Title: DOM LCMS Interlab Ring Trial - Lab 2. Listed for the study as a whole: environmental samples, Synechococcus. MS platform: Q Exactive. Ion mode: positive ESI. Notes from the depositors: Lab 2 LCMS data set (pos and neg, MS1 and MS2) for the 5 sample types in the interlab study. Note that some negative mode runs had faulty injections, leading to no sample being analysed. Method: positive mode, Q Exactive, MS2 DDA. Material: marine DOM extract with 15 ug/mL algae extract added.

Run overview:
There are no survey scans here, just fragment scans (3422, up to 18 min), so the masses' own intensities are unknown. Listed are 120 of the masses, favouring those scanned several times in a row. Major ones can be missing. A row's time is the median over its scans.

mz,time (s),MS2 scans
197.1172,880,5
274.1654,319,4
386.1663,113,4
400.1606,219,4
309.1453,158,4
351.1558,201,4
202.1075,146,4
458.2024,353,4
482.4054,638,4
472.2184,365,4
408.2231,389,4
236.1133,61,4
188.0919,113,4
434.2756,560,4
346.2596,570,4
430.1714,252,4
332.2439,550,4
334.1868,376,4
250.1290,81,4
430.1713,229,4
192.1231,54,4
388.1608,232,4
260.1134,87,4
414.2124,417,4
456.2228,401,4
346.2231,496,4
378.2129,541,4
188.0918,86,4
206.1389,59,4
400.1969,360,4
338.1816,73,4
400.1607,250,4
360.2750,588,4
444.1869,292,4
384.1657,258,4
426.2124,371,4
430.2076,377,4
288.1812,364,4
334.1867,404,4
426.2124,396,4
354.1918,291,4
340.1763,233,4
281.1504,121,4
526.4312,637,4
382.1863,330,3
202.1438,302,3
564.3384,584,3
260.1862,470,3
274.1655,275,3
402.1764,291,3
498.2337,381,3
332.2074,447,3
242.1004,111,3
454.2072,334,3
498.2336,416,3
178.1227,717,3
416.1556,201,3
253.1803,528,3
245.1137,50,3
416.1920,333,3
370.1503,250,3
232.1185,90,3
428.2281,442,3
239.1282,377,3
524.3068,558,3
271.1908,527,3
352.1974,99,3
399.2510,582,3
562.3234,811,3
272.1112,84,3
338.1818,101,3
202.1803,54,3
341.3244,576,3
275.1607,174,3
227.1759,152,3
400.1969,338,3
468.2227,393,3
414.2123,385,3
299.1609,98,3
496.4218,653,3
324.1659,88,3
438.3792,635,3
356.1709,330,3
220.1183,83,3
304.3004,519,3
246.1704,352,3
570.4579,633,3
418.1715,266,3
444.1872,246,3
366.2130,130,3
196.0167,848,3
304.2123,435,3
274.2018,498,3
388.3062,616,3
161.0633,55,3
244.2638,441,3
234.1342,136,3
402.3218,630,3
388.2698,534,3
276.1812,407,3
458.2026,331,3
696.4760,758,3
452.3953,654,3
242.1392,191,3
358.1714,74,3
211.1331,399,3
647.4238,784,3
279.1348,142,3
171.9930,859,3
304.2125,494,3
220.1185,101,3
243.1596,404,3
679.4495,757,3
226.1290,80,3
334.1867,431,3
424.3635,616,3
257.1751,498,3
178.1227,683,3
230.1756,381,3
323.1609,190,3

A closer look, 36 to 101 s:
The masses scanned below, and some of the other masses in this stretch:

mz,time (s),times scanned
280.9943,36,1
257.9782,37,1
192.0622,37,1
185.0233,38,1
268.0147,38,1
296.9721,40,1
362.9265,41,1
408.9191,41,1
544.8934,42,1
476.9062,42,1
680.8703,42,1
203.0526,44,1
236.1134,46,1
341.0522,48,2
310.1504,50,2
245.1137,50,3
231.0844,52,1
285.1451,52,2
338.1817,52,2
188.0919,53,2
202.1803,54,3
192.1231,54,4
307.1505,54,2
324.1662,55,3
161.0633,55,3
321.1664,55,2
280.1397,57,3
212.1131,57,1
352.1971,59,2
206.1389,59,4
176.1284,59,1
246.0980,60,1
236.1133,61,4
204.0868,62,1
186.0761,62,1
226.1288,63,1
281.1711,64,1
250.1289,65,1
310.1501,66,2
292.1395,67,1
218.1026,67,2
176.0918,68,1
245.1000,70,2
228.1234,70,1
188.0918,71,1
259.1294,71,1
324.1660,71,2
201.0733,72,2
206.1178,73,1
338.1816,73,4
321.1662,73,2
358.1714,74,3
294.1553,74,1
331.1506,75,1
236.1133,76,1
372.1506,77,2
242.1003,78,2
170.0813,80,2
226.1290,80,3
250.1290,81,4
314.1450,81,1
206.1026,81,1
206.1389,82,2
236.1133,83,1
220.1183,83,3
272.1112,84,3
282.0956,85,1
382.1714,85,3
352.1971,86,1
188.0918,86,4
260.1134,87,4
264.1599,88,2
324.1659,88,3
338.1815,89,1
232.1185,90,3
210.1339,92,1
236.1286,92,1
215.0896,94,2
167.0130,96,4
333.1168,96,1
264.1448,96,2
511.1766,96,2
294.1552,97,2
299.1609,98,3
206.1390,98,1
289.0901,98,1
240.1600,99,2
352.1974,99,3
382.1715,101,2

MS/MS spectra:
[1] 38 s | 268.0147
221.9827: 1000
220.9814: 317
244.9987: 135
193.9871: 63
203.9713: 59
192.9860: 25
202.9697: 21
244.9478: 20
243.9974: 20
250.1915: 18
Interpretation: Likely inorganic or metal-containing ion. Confidence 0.80.

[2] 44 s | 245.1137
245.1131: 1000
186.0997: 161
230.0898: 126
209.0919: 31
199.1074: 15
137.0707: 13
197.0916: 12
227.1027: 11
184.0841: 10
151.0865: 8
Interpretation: [M+H]+ of C10H16N2O5, probably Palythine, COC1=C(NCC(=O)O)CC(O)(CO)CC1=N. Confidence 0.79. Likely class: Carboxylic acids and derivatives.
Candidates for C10H16N2O5 [M+H]+, with the chance of each:
- 0.79 Palythine, COC1=C(NCC(=O)O)CC(O)(CO)CC1=N
- 0.21 something else
Peak formulas, by exact mass:
- 137.0707 = C7H9N2O+
- 151.0865 = C8H11N2O+ loss of C2H6O4
- 197.0916 = C9H13N2O3+ loss of CH4O2
- 199.1074 = C9H15N2O3+ loss of CH2O2
- 209.0919 = C10H13N2O3+ loss of 2 H2O
- 227.1027 = C10H15N2O4+ loss of H2O
- 230.0898 = C9H14N2O5+•
- 245.1131 = C10H17N2O5+ precursor

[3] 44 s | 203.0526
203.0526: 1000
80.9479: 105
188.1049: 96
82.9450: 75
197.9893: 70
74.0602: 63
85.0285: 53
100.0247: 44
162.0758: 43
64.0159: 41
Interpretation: No formula scored well. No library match.

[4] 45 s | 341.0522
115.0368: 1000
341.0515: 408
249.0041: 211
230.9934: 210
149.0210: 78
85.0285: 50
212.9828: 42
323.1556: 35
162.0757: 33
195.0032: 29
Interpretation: [M+Na]+ of C9H18O10S; a weak lead is O=S(=O)(O)CC1OC(OCC(O)CO)C(O)C(O)C1O or something close to it. Confidence 0.68. Likely class: Glycerolipids.
Peak formulas, by exact mass:
- 85.0285 = C4H5O2+
- 115.0368 = C3H8NaO3+
- 249.0041 = C6H10NaO7S+ loss of C3H8O3
- 341.0515 = C9H18NaO10S+ precursor

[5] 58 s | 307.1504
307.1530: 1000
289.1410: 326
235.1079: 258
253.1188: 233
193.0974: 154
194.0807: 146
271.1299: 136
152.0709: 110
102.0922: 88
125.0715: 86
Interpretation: Neutral losses: 2 H2O to 271.1299, 3 H2O to 253.1188. No formula scored well. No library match.

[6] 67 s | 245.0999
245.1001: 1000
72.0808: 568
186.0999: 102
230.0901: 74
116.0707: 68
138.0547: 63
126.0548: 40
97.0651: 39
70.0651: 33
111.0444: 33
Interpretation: Ion formula probably C9H18NaO6+. This spectrum alone may not be enough to confirm it.

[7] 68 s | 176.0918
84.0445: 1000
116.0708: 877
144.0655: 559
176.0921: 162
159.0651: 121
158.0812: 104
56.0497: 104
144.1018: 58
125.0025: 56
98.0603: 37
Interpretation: Tentatively dimethyl 2-aminopentanedioate, COC(=O)CCC(N)C(=O)OC (C7H13NO4, [M+H]+). Confidence 0.70. Likely class: Carboxylic acids and derivatives.
Candidates for C7H13NO4 [M+H]+, with the chance of each:
- 0.70 dimethyl 2-aminopentanedioate, COC(=O)CCC(N)C(=O)OC
- 0.30 something else
Peak formulas, by exact mass:
- 56.0497 = C3H6N+
- 84.0445 = C4H6NO+ loss of C3H8O3
- 116.0708 = C5H10NO2+ loss of C2H4O2
- 144.0655 = C6H10NO3+ loss of CH4O
- 158.0812 = C7H12NO3+ loss of H2O
- 159.0651 = C7H11O4+ loss of NH3
- 176.0921 = C7H14NO4+ precursor

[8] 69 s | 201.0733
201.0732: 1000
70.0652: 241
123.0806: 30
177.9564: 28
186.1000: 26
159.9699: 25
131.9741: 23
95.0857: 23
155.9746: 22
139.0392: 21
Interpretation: Low-mass fragments fit 70.0652 C4H8N+. No formula scored well. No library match.

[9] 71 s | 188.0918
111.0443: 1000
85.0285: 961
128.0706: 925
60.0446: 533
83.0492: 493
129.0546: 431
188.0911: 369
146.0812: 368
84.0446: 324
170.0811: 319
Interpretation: Composition C8H14NO4+; not identified further. Confidence 1.00. Likely class: Organooxygen compounds.
Peak formulas, by exact mass:
- 60.0446 = C2H6NO+
- 83.0492 = C5H7O+
- 84.0446 = C4H6NO+
- 85.0285 = C4H5O2+
- 111.0443 = C6H7O2+ loss of C2H7NO2
- 128.0706 = C6H10NO2+ loss of C2H4O2
- 129.0546 = C6H9O3+ loss of C2H5NO
- 146.0812 = C6H12NO3+ loss of C2H2O
- 170.0811 = C8H12NO3+ loss of H2O
- 188.0911 = C8H14NO4+ precursor

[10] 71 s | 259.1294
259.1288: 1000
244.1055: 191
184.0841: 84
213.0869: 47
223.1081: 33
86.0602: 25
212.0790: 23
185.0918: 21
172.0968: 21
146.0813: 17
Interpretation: C11H19N2O5+; most likely C11H18N2O5 as [M+H]+. No structure assigned. Confidence 0.98.
Candidates for C11H18N2O5 [M+H]+, with the chance of each:
- 0.29 aplysiapalythine C, CN=C1CC(O)(CO)CC(NCC(=O)O)=C1OC
- 0.06 COC1=C(NC=C(O)CO)CC(O)(CO)CC1=N (in silico)
- 0.65 something else
Peak formulas, by exact mass:
- 86.0602 = C4H8NO+
- 146.0813 = C6H12NO3+
- 172.0968 = C8H14NO3+ loss of C3H5NO2
- 184.0841 = C8H12N2O3+•
- 185.0918 = C8H13N2O3+ loss of C3H6O2
- 212.0790 = C9H12N2O4+•
- 213.0869 = C9H13N2O4+ loss of C2H6O
- 223.1081 = C11H15N2O3+ loss of 2 H2O
- 244.1055 = C10H16N2O5+•
- 259.1288 = C11H19N2O5+ precursor

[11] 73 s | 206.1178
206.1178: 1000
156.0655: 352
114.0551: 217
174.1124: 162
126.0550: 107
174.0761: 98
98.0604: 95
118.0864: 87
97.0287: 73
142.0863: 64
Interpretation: Ion formula probably C12H16NO2+. Confidence 0.57.
Peak formulas, by exact mass:
- 97.0287 = C5H5O2+
- 98.0604 = C5H8NO+
- 114.0551 = C5H8NO2+ loss of C7H8
- 118.0864 = C5H12NO2+ loss of C7H4
- 126.0550 = C6H8NO2+ loss of C6H8
- 142.0863 = C7H12NO2+ loss of C5H4
- 206.1178 = C12H16NO2+ precursor

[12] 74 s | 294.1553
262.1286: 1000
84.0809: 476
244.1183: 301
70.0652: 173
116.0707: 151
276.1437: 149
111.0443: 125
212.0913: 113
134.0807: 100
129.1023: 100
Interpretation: C12H24NO7+; most likely C12H23NO7 as [M+H]+. No structure assigned. Confidence 0.97. Likely class: Organooxygen compounds.
Peak formulas, by exact mass:
- 70.0652 = C4H8N+
- 84.0809 = C5H10N+
- 111.0443 = C6H7O2+
- 116.0707 = C5H10NO2+
- 134.0807 = C5H12NO3+
- 212.0913 = C10H14NO4+
- 244.1183 = C11H18NO5+
- 262.1286 = C11H20NO6+ loss of CH4O
- 276.1437 = C12H22NO6+ loss of H2O

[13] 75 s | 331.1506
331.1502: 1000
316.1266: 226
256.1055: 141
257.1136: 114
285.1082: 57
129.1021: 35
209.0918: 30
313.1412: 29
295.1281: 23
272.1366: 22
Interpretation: C14H23N2O7+; most likely C14H22N2O7 as [M+H]+. No structure assigned. Confidence 0.97. Likely class: Carboxylic acids and derivatives.
Peak formulas, by exact mass:
- 129.1021 = C6H13N2O+
- 209.0918 = C10H13N2O3+
- 256.1055 = C11H16N2O5+•
- 257.1136 = C11H17N2O5+ loss of C3H6O2
- 285.1082 = C12H17N2O6+ loss of C2H6O
- 295.1281 = C14H19N2O5+ loss of 2 H2O
- 316.1266 = C13H20N2O7+•
- 331.1502 = C14H23N2O7+ precursor

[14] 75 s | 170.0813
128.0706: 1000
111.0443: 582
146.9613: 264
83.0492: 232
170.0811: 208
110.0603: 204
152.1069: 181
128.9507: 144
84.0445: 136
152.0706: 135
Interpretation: Composition C8H12NO3+; not identified further. Possibly formed in the source. Confidence 1.00.
Peak formulas, by exact mass:
- 83.0492 = C5H7O+ loss of C3H5NO2
- 84.0445 = C4H6NO+ loss of C4H6O2
- 110.0603 = C6H8NO+ loss of C2H4O2
- 111.0443 = C6H7O2+ loss of C2H5NO
- 128.0706 = C6H10NO2+ loss of C2H2O
- 152.0706 = C8H10NO2+ loss of H2O
- 170.0811 = C8H12NO3+ precursor

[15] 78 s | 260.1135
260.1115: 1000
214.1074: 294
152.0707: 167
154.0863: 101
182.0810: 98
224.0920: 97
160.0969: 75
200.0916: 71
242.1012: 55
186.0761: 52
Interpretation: C11H18NO6+; most likely C11H17NO6 as [M+H]+. No structure assigned. Confidence 0.96. Likely class: Carboxylic acids and derivatives.
Peak formulas, by exact mass:
- 152.0707 = C8H10NO2+
- 154.0863 = C8H12NO2+
- 160.0969 = C7H14NO3+
- 182.0810 = C9H12NO3+ loss of C2H6O3
- 186.0761 = C8H12NO4+ loss of C3H6O2
- 200.0916 = C9H14NO4+ loss of C2H4O2
- 214.1074 = C10H16NO4+ loss of CH2O2
- 224.0920 = C11H14NO4+ loss of 2 H2O
- 260.1115 = C11H18NO6+ precursor

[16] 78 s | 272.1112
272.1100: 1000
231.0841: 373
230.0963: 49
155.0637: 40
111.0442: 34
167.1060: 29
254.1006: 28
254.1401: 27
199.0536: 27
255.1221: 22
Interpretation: C10H19NNaO6+; most likely C10H19NO6 as [M+Na]+. No structure assigned. Confidence 0.92. Likely class: Organooxygen compounds. Another ion of the same compound would help confirm this.
Peak formulas, by exact mass:
- 111.0442 = C6H7O2+
- 231.0841 = C8H16NaO6+ loss of C2H3N
- 254.1006 = C10H17NNaO5+ loss of H2O
- 272.1100 = C10H19NNaO6+ precursor

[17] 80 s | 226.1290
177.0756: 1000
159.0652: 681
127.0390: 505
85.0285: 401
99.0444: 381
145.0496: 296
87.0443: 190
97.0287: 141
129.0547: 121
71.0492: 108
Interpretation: C8H20NO6+; most likely C8H16O6 as [M+NH4]+. No structure assigned. Confidence 0.98. Likely class: Organooxygen compounds.
Peak formulas, by exact mass:
- 71.0492 = C4H7O+
- 85.0285 = C4H5O2+
- 87.0443 = C4H7O2+
- 97.0287 = C5H5O2+
- 99.0444 = C5H7O2+
- 127.0390 = C6H7O3+
- 129.0547 = C6H9O3+
- 145.0496 = C6H9O4+
- 159.0652 = C7H11O4+
- 177.0756 = C7H13O5+

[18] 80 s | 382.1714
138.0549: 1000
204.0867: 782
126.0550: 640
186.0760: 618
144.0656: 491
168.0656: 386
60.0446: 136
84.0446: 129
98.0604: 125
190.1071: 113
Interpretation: C15H28NO10+; most likely C15H27NO10 as [M+H]+. No structure assigned. Confidence 0.99. Likely class: Organooxygen compounds.
Peak formulas, by exact mass:
- 60.0446 = C2H6NO+
- 84.0446 = C4H6NO+
- 98.0604 = C5H8NO+
- 126.0550 = C6H8NO2+
- 138.0549 = C7H8NO2+
- 144.0656 = C6H10NO3+
- 168.0656 = C8H10NO3+
- 186.0760 = C8H12NO4+
- 190.1071 = C8H16NO4+
- 204.0867 = C8H14NO5+

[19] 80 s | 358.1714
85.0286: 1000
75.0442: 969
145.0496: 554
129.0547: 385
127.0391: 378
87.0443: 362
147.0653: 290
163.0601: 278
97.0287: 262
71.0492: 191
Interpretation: C13H28NO10+; most likely C13H24O10 as [M+NH4]+. No structure assigned. Confidence 0.99. Likely class: Organooxygen compounds.
Peak formulas, by exact mass:
- 71.0492 = C4H7O+
- 75.0442 = C3H7O2+
- 85.0286 = C4H5O2+
- 87.0443 = C4H7O2+
- 97.0287 = C5H5O2+
- 127.0391 = C6H7O3+
- 129.0547 = C6H9O3+
- 145.0496 = C6H9O4+
- 147.0653 = C6H11O4+
- 163.0601 = C6H11O5+

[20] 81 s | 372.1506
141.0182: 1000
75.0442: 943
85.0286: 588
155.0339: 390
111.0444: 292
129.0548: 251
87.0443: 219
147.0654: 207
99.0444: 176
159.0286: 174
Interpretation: [M+NH4]+ of C13H22O11; a weak lead is COC1OC(C(=O)O)C(OC2OC(C)C(O)C(O)C2O)C(O)C1O or something close to it. Confidence 0.51. Likely class: Organooxygen compounds.
Peak formulas, by exact mass:
- 75.0442 = C3H7O2+
- 85.0286 = C4H5O2+
- 87.0443 = C4H7O2+
- 99.0444 = C5H7O2+
- 111.0444 = C6H7O2+
- 129.0548 = C6H9O3+
- 141.0182 = C6H5O4+
- 147.0654 = C6H11O4+
- 155.0339 = C7H7O4+
- 159.0286 = C6H7O5+

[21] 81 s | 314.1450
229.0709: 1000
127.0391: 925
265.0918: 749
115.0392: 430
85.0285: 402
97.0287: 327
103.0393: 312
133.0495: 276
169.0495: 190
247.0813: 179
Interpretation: [M+NH4]+ of C11H20O9; a weak lead is COC(=O)C1(OC)CC(O)C(O)C(C(O)C(O)CO)O1 or something close to it. Confidence 0.50. Likely class: Organooxygen compounds.
Candidates for C11H20O9 [M+NH4]+, with the chance of each:
- 0.20 COC(=O)C1(OC)CC(O)C(O)C(C(O)C(O)CO)O1
- 0.80 something else
Peak formulas, by exact mass:
- 85.0285 = C4H5O2+
- 97.0287 = C5H5O2+
- 103.0393 = C4H7O3+
- 115.0392 = C5H7O3+
- 127.0391 = C6H7O3+
- 133.0495 = C5H9O4+
- 169.0495 = C8H9O4+
- 229.0709 = C10H13O6+
- 247.0813 = C10H15O7+
- 265.0918 = C10H17O8+

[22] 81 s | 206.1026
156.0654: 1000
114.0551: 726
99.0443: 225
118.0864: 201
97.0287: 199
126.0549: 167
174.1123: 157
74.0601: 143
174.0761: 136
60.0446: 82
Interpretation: Composition C8H16NO5+; not identified further. Confidence 1.00.
Peak formulas, by exact mass:
- 60.0446 = C2H6NO+
- 74.0601 = C3H8NO+
- 97.0287 = C5H5O2+
- 99.0443 = C5H7O2+
- 114.0551 = C5H8NO2+ loss of C3H8O3
- 118.0864 = C5H12NO2+ loss of C3H4O3
- 126.0549 = C6H8NO2+
- 156.0654 = C7H10NO3+
- 174.0761 = C7H12NO4+ loss of CH4O

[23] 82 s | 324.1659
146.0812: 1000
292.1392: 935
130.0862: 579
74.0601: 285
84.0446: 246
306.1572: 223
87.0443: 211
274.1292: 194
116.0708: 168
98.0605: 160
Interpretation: Composition C13H26NO8+; not identified further. Confidence 1.00. Likely class: Organooxygen compounds.
Peak formulas, by exact mass:
- 74.0601 = C3H8NO+
- 84.0446 = C4H6NO+
- 87.0443 = C4H7O2+
- 98.0605 = C5H8NO+
- 116.0708 = C5H10NO2+
- 130.0862 = C6H12NO2+
- 146.0812 = C6H12NO3+
- 274.1292 = C12H20NO6+
- 292.1392 = C12H22NO7+ loss of CH4O

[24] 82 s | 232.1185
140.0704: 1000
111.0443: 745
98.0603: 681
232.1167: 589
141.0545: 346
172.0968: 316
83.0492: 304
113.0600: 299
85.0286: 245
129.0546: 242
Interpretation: Composition C10H18NO5+; not identified further. Confidence 1.00.
Peak formulas, by exact mass:
- 83.0492 = C5H7O+
- 85.0286 = C4H5O2+
- 98.0603 = C5H8NO+
- 111.0443 = C6H7O2+
- 113.0600 = C6H9O2+
- 129.0546 = C6H9O3+
- 140.0704 = C7H10NO2+ loss of C3H8O3
- 141.0545 = C7H9O3+ loss of C3H9NO2
- 172.0968 = C8H14NO3+ loss of C2H4O2
- 232.1167 = C10H18NO5+ precursor

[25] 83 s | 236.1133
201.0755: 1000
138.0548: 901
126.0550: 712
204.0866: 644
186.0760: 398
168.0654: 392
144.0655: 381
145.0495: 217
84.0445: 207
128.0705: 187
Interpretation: C9H18NO6+; most likely C9H17NO6 as [M+H]+. No structure assigned. Confidence 0.90. Likely class: Organooxygen compounds.
Peak formulas, by exact mass:
- 84.0445 = C4H6NO+
- 126.0550 = C6H8NO2+
- 128.0705 = C6H10NO2+
- 138.0548 = C7H8NO2+
- 144.0655 = C6H10NO3+ loss of C3H8O3
- 145.0495 = C6H9O4+ loss of C3H9NO2
- 168.0654 = C8H10NO3+
- 186.0760 = C8H12NO4+
- 201.0755 = C9H13O5+ loss of H2O + NH3
- 204.0866 = C8H14NO5+ loss of CH4O

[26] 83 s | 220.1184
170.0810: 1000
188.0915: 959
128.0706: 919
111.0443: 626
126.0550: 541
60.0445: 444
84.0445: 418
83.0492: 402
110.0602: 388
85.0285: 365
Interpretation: C9H18NO5+; most likely C9H17NO5 as [M+H]+. No structure assigned. Confidence 0.97. Likely class: Organooxygen compounds.
Peak formulas, by exact mass:
- 60.0445 = C2H6NO+
- 83.0492 = C5H7O+
- 84.0445 = C4H6NO+
- 85.0285 = C4H5O2+
- 110.0602 = C6H8NO+
- 111.0443 = C6H7O2+
- 126.0550 = C6H8NO2+
- 128.0706 = C6H10NO2+ loss of C3H8O3
- 170.0810 = C8H12NO3+
- 188.0915 = C8H14NO4+ loss of CH4O

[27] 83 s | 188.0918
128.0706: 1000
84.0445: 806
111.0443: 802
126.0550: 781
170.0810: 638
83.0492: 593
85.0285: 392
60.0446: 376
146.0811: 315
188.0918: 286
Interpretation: Composition C8H14NO4+; not identified further. Confidence 1.00. Likely class: Organooxygen compounds. Possibly formed in the source.
Peak formulas, by exact mass:
- 60.0446 = C2H6NO+
- 83.0492 = C5H7O+
- 84.0445 = C4H6NO+
- 85.0285 = C4H5O2+
- 111.0443 = C6H7O2+ loss of C2H7NO2
- 126.0550 = C6H8NO2+ loss of C2H6O2
- 128.0706 = C6H10NO2+ loss of C2H4O2
- 146.0811 = C6H12NO3+ loss of C2H2O
- 170.0810 = C8H12NO3+ loss of H2O
- 188.0918 = C8H14NO4+ precursor

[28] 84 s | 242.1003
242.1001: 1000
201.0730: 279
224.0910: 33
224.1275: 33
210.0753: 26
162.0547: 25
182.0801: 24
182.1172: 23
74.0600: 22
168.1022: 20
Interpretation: C9H17NNaO5+; most likely C9H17NO5 as [M+Na]+. No structure assigned. Confidence 0.93. Likely class: Organooxygen compounds. Another ion of the same compound would help confirm this.
Peak formulas, by exact mass:
- 74.0600 = C3H8NO+
- 168.1022 = C9H14NO2+
- 201.0730 = C7H14NaO5+ loss of C2H3N
- 242.1001 = C9H17NNaO5+ precursor

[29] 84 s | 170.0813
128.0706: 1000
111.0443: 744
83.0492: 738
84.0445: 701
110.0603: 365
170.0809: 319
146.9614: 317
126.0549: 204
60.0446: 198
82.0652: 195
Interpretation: Composition C8H12NO3+; not identified further. Possibly formed in the source. Confidence 1.00.
Peak formulas, by exact mass:
- 60.0446 = C2H6NO+
- 82.0652 = C5H8N+ loss of C3H4O3
- 83.0492 = C5H7O+ loss of C3H5NO2
- 84.0445 = C4H6NO+ loss of C4H6O2
- 110.0603 = C6H8NO+ loss of C2H4O2
- 111.0443 = C6H7O2+ loss of C2H5NO
- 126.0549 = C6H8NO2+ loss of C2H4O
- 128.0706 = C6H10NO2+ loss of C2H2O
- 170.0809 = C8H12NO3+ precursor

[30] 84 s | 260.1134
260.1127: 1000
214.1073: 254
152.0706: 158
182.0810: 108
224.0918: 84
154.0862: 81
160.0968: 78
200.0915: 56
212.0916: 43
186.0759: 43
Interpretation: C11H18NO6+; most likely C11H17NO6 as [M+H]+. No structure assigned. Confidence 0.97. Likely class: Carboxylic acids and derivatives.
Peak formulas, by exact mass:
- 152.0706 = C8H10NO2+
- 154.0862 = C8H12NO2+
- 160.0968 = C7H14NO3+
- 182.0810 = C9H12NO3+ loss of C2H6O3
- 186.0759 = C8H12NO4+ loss of C3H6O2
- 200.0915 = C9H14NO4+ loss of C2H4O2
- 212.0916 = C10H14NO4+ loss of CH4O2
- 214.1073 = C10H16NO4+ loss of CH2O2
- 224.0918 = C11H14NO4+ loss of 2 H2O
- 260.1127 = C11H18NO6+ precursor

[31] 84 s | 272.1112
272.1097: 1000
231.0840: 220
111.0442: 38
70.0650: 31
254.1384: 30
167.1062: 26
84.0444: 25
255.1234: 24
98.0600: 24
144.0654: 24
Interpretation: C10H19NNaO6+; most likely C10H19NO6 as [M+Na]+. No structure assigned. Confidence 0.92. Likely class: Organooxygen compounds. Another ion of the same compound would help confirm this.
Peak formulas, by exact mass:
- 70.0650 = C4H8N+
- 84.0444 = C4H6NO+
- 98.0600 = C5H8NO+
- 111.0442 = C6H7O2+
- 144.0654 = C6H10NO3+
- 231.0840 = C8H16NaO6+ loss of C2H3N
- 272.1097 = C10H19NNaO6+ precursor

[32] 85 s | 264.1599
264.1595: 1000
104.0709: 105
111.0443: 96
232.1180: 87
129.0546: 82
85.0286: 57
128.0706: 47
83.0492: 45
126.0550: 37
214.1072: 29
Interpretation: Composition C15H22NO3+; not identified further. Confidence 1.00.
Peak formulas, by exact mass:
- 83.0492 = C5H7O+
- 85.0286 = C4H5O2+
- 104.0709 = C4H10NO2+
- 111.0443 = C6H7O2+
- 126.0550 = C6H8NO2+
- 128.0706 = C6H10NO2+
- 129.0546 = C6H9O3+
- 264.1595 = C15H22NO3+ precursor

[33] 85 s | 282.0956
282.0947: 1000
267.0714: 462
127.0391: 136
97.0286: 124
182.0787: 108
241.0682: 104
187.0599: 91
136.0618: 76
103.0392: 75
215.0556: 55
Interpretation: Appears at about the same time as scan 15, and the two masses fit one molecule, C11H17NO6, as [M+H]+ there and [M+Na]+ here. That would make the ion C11H17NNaO6+.
Peak formulas, by exact mass:
- 97.0286 = C5H5O2+
- 103.0392 = C4H7O3+
- 127.0391 = C6H7O3+
- 182.0787 = C7H13NNaO3+
- 187.0599 = C8H11O5+ loss of C3H6NNaO
- 215.0556 = C9H11O6+ loss of C2H6NNa
- 241.0682 = C9H14NaO6+ loss of C2H3N
- 267.0714 = C10H14NNaO6+•
- 282.0947 = C11H17NNaO6+ precursor

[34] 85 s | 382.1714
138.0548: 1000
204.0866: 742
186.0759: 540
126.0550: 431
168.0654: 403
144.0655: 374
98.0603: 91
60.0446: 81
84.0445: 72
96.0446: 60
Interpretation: C15H28NO10+; most likely C15H27NO10 as [M+H]+. No structure assigned. Confidence 0.99. Likely class: Organooxygen compounds.
Peak formulas, by exact mass:
- 60.0446 = C2H6NO+
- 84.0445 = C4H6NO+
- 96.0446 = C5H6NO+
- 98.0603 = C5H8NO+
- 126.0550 = C6H8NO2+
- 138.0548 = C7H8NO2+
- 144.0655 = C6H10NO3+
- 168.0654 = C8H10NO3+
- 186.0759 = C8H12NO4+
- 204.0866 = C8H14NO5+

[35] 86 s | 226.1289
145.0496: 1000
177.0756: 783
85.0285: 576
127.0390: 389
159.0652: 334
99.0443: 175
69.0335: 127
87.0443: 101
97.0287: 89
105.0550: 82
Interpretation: C8H20NO6+; most likely C8H16O6 as [M+NH4]+. No structure assigned. Confidence 0.97. Likely class: Organooxygen compounds.
Peak formulas, by exact mass:
- 69.0335 = C4H5O+
- 85.0285 = C4H5O2+
- 87.0443 = C4H7O2+
- 97.0287 = C5H5O2+
- 99.0443 = C5H7O2+
- 105.0550 = C4H9O3+
- 127.0390 = C6H7O3+
- 145.0496 = C6H9O4+
- 159.0652 = C7H11O4+
- 177.0756 = C7H13O5+

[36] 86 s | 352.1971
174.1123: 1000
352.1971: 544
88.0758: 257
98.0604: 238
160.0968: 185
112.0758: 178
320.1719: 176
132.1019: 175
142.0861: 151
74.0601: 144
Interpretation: C15H30NO8+; most likely C15H29NO8 as [M+H]+. No structure assigned. Confidence 0.97. Likely class: Organooxygen compounds.
Peak formulas, by exact mass:
- 74.0601 = C3H8NO+
- 88.0758 = C4H10NO+
- 98.0604 = C5H8NO+
- 112.0758 = C6H10NO+
- 132.1019 = C6H14NO2+
- 142.0861 = C7H12NO2+
- 160.0968 = C7H14NO3+
- 174.1123 = C8H16NO3+
- 352.1971 = C15H30NO8+ precursor

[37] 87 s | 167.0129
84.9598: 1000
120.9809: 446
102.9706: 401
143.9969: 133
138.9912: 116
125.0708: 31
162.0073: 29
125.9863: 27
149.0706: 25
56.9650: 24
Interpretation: Likely inorganic or metal-containing ion. Confidence 0.80.

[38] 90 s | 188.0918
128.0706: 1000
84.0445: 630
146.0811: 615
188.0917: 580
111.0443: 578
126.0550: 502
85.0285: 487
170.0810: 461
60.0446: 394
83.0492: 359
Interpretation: Composition C8H14NO4+; not identified further. Confidence 1.00. Likely class: Organooxygen compounds. Possibly formed in the source.
Peak formulas, by exact mass:
- 60.0446 = C2H6NO+
- 83.0492 = C5H7O+
- 84.0445 = C4H6NO+
- 85.0285 = C4H5O2+
- 111.0443 = C6H7O2+ loss of C2H7NO2
- 126.0550 = C6H8NO2+ loss of C2H6O2
- 128.0706 = C6H10NO2+ loss of C2H4O2
- 146.0811 = C6H12NO3+ loss of C2H2O
- 170.0810 = C8H12NO3+ loss of H2O
- 188.0917 = C8H14NO4+ precursor

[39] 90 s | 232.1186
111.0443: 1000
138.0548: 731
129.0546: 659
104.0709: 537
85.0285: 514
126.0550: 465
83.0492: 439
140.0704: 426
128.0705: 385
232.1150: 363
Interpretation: Composition C10H18NO5+; not identified further. Confidence 1.00.
Peak formulas, by exact mass:
- 83.0492 = C5H7O+
- 85.0285 = C4H5O2+
- 104.0709 = C4H10NO2+
- 111.0443 = C6H7O2+
- 126.0550 = C6H8NO2+
- 128.0705 = C6H10NO2+
- 129.0546 = C6H9O3+
- 138.0548 = C7H8NO2+
- 140.0704 = C7H10NO2+ loss of C3H8O3

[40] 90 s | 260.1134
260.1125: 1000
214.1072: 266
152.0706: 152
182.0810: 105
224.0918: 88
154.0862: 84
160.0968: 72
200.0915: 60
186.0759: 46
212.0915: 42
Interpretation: Composition C11H18NO6+; not identified further. Confidence 1.00. Likely class: Carboxylic acids and derivatives.
Peak formulas, by exact mass:
- 152.0706 = C8H10NO2+
- 154.0862 = C8H12NO2+
- 160.0968 = C7H14NO3+
- 182.0810 = C9H12NO3+ loss of C2H6O3
- 186.0759 = C8H12NO4+ loss of C3H6O2
- 200.0915 = C9H14NO4+ loss of C2H4O2
- 212.0915 = C10H14NO4+ loss of CH4O2
- 214.1072 = C10H16NO4+ loss of CH2O2
- 224.0918 = C11H14NO4+ loss of 2 H2O
- 260.1125 = C11H18NO6+ precursor

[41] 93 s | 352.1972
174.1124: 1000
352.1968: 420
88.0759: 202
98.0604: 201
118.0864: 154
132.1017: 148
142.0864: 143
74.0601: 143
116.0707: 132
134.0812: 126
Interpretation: Composition C15H30NO8+; not identified further. Confidence 1.00. Likely class: Organooxygen compounds.
Peak formulas, by exact mass:
- 74.0601 = C3H8NO+
- 88.0759 = C4H10NO+
- 98.0604 = C5H8NO+
- 116.0707 = C5H10NO2+
- 118.0864 = C5H12NO2+
- 132.1017 = C6H14NO2+
- 134.0812 = C5H12NO3+
- 142.0864 = C7H12NO2+
- 174.1124 = C8H16NO3+
- 352.1968 = C15H30NO8+ precursor

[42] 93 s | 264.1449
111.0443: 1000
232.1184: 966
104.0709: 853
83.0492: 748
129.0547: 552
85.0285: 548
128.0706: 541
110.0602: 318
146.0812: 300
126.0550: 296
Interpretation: C11H22NO6+; most likely C11H21NO6 as [M+H]+. No structure assigned. Confidence 0.96. Likely class: Organooxygen compounds.
Peak formulas, by exact mass:
- 83.0492 = C5H7O+
- 85.0285 = C4H5O2+
- 104.0709 = C4H10NO2+
- 110.0602 = C6H8NO+
- 111.0443 = C6H7O2+
- 126.0550 = C6H8NO2+
- 128.0706 = C6H10NO2+
- 129.0547 = C6H9O3+
- 146.0812 = C6H12NO3+
- 232.1184 = C10H18NO5+ loss of CH4O

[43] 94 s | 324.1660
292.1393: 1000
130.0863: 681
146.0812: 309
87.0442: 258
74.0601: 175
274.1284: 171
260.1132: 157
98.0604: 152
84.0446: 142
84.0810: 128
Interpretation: C13H26NO8+; most likely C13H25NO8 as [M+H]+. No structure assigned. Confidence 0.96. Likely class: Organooxygen compounds.
Peak formulas, by exact mass:
- 74.0601 = C3H8NO+
- 84.0446 = C4H6NO+
- 84.0810 = C5H10N+
- 87.0442 = C4H7O2+
- 98.0604 = C5H8NO+
- 130.0863 = C6H12NO2+
- 146.0812 = C6H12NO3+
- 260.1132 = C11H18NO6+
- 274.1284 = C12H20NO6+
- 292.1393 = C12H22NO7+ loss of CH4O

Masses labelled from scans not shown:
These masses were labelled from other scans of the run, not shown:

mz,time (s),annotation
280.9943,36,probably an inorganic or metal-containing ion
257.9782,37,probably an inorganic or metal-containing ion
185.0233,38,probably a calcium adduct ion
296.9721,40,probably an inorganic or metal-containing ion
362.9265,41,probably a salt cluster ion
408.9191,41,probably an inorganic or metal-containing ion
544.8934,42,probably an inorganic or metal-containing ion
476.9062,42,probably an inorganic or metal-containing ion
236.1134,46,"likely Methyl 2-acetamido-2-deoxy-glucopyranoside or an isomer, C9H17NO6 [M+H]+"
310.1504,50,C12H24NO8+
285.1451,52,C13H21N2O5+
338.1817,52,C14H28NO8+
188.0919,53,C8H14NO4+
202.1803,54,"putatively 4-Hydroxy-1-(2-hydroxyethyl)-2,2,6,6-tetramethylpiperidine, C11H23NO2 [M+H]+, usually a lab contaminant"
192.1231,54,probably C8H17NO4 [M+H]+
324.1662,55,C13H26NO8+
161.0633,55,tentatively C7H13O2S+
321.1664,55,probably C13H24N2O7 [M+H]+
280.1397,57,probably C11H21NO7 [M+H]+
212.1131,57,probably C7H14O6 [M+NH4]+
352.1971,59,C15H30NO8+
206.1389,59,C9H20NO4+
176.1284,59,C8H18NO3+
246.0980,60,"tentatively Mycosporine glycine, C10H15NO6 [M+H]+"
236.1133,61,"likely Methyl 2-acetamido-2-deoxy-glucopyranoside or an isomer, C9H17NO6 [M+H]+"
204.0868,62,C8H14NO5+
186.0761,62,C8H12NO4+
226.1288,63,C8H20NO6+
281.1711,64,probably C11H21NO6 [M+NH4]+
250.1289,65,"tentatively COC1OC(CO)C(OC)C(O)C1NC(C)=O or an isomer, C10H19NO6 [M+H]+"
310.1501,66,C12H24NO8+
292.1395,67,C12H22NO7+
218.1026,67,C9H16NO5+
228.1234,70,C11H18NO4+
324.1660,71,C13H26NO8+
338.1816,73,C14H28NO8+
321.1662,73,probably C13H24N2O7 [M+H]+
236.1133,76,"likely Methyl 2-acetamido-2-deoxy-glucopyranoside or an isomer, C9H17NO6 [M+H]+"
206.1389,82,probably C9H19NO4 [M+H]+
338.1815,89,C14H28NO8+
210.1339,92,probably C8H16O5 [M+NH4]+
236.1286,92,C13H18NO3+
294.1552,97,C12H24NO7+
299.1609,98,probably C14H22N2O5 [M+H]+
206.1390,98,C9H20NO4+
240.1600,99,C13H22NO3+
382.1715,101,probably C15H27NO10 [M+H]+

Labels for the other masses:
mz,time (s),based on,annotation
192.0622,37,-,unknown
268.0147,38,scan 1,probably an inorganic or metal-containing ion
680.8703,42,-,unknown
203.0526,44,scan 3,unknown
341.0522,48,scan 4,"tentatively O=S(=O)(O)CC1OC(OCC(O)CO)C(O)C(O)C1O or an isomer, C9H18O10S [M+Na]+"
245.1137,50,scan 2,"likely Palythine, C10H16N2O5 [M+H]+"
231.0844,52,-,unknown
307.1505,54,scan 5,unknown
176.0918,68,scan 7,"tentatively dimethyl 2-aminopentanedioate, C7H13NO4 [M+H]+, though it lies in a PEG-type series"
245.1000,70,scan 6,tentatively C9H18NaO6+
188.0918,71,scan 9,C8H14NO4+
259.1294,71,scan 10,probably C11H18N2O5 [M+H]+
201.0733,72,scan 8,unknown
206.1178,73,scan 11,tentatively C12H16NO2+
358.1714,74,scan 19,probably C13H24O10 [M+NH4]+
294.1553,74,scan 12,probably C12H23NO7 [M+H]+
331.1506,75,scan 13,probably C14H22N2O7 [M+H]+
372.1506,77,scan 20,"tentatively COC1OC(C(=O)O)C(OC2OC(C)C(O)C(O)C2O)C(O)C1O or an isomer, C13H22O11 [M+NH4]+"
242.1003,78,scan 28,probably C9H17NO5 [M+Na]+
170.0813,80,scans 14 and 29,C8H12NO3+
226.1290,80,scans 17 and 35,probably C8H16O6 [M+NH4]+
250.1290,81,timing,probably [M+H]+ of the molecule that gives 272.1112 (C10H19NO6)
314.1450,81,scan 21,"tentatively COC(=O)C1(OC)CC(O)C(O)C(C(O)C(O)CO)O1 or an isomer, C11H20O9 [M+NH4]+"
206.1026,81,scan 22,C8H16NO5+
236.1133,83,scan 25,probably C9H17NO6 [M+H]+
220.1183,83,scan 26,"probably C9H17NO5 [M+H]+, in a PEG-type series, so probably a contaminant"
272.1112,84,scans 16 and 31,probably C10H19NO6 [M+Na]+
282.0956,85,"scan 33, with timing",probably [M+Na]+ of the molecule that gives 260.1134 (C11H17NO6)
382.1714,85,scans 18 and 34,probably C15H27NO10 [M+H]+
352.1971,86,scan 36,"probably C15H29NO8 [M+H]+, in a PEG-type series, so probably a contaminant"
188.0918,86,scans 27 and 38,C8H14NO4+
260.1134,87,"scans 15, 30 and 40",probably C11H17NO6 [M+H]+
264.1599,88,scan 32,C15H22NO3+
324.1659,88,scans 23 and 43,probably C13H25NO8 [M+H]+
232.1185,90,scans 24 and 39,C10H18NO5+
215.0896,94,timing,probably [M+Na]+ of the molecule that gives 210.1339 (C8H16O5)
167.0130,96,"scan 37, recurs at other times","probably an inorganic or metal-containing ion (perhaps background, or a peak's tail)"
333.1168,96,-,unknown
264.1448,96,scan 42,"probably C11H21NO6 [M+H]+, in a PEG-type series, so probably a contaminant"
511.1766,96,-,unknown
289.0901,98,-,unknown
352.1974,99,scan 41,"C15H30NO8+, in a PEG-type series, so probably a contaminant"

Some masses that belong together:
- At 84 s, 2 masses probably come from one molecule, C10H19NO6: 272.1112 [M+Na]+ and 250.1290 [M+H]+.
- At 87 s, 2 masses probably come from one molecule, C11H17NO6: 260.1134 [M+H]+ and 282.0956 [M+Na]+.
- At 92 s, 2 masses probably come from one molecule, C8H16O5: 210.1339 [M+NH4]+ and 215.0896 [M+Na]+.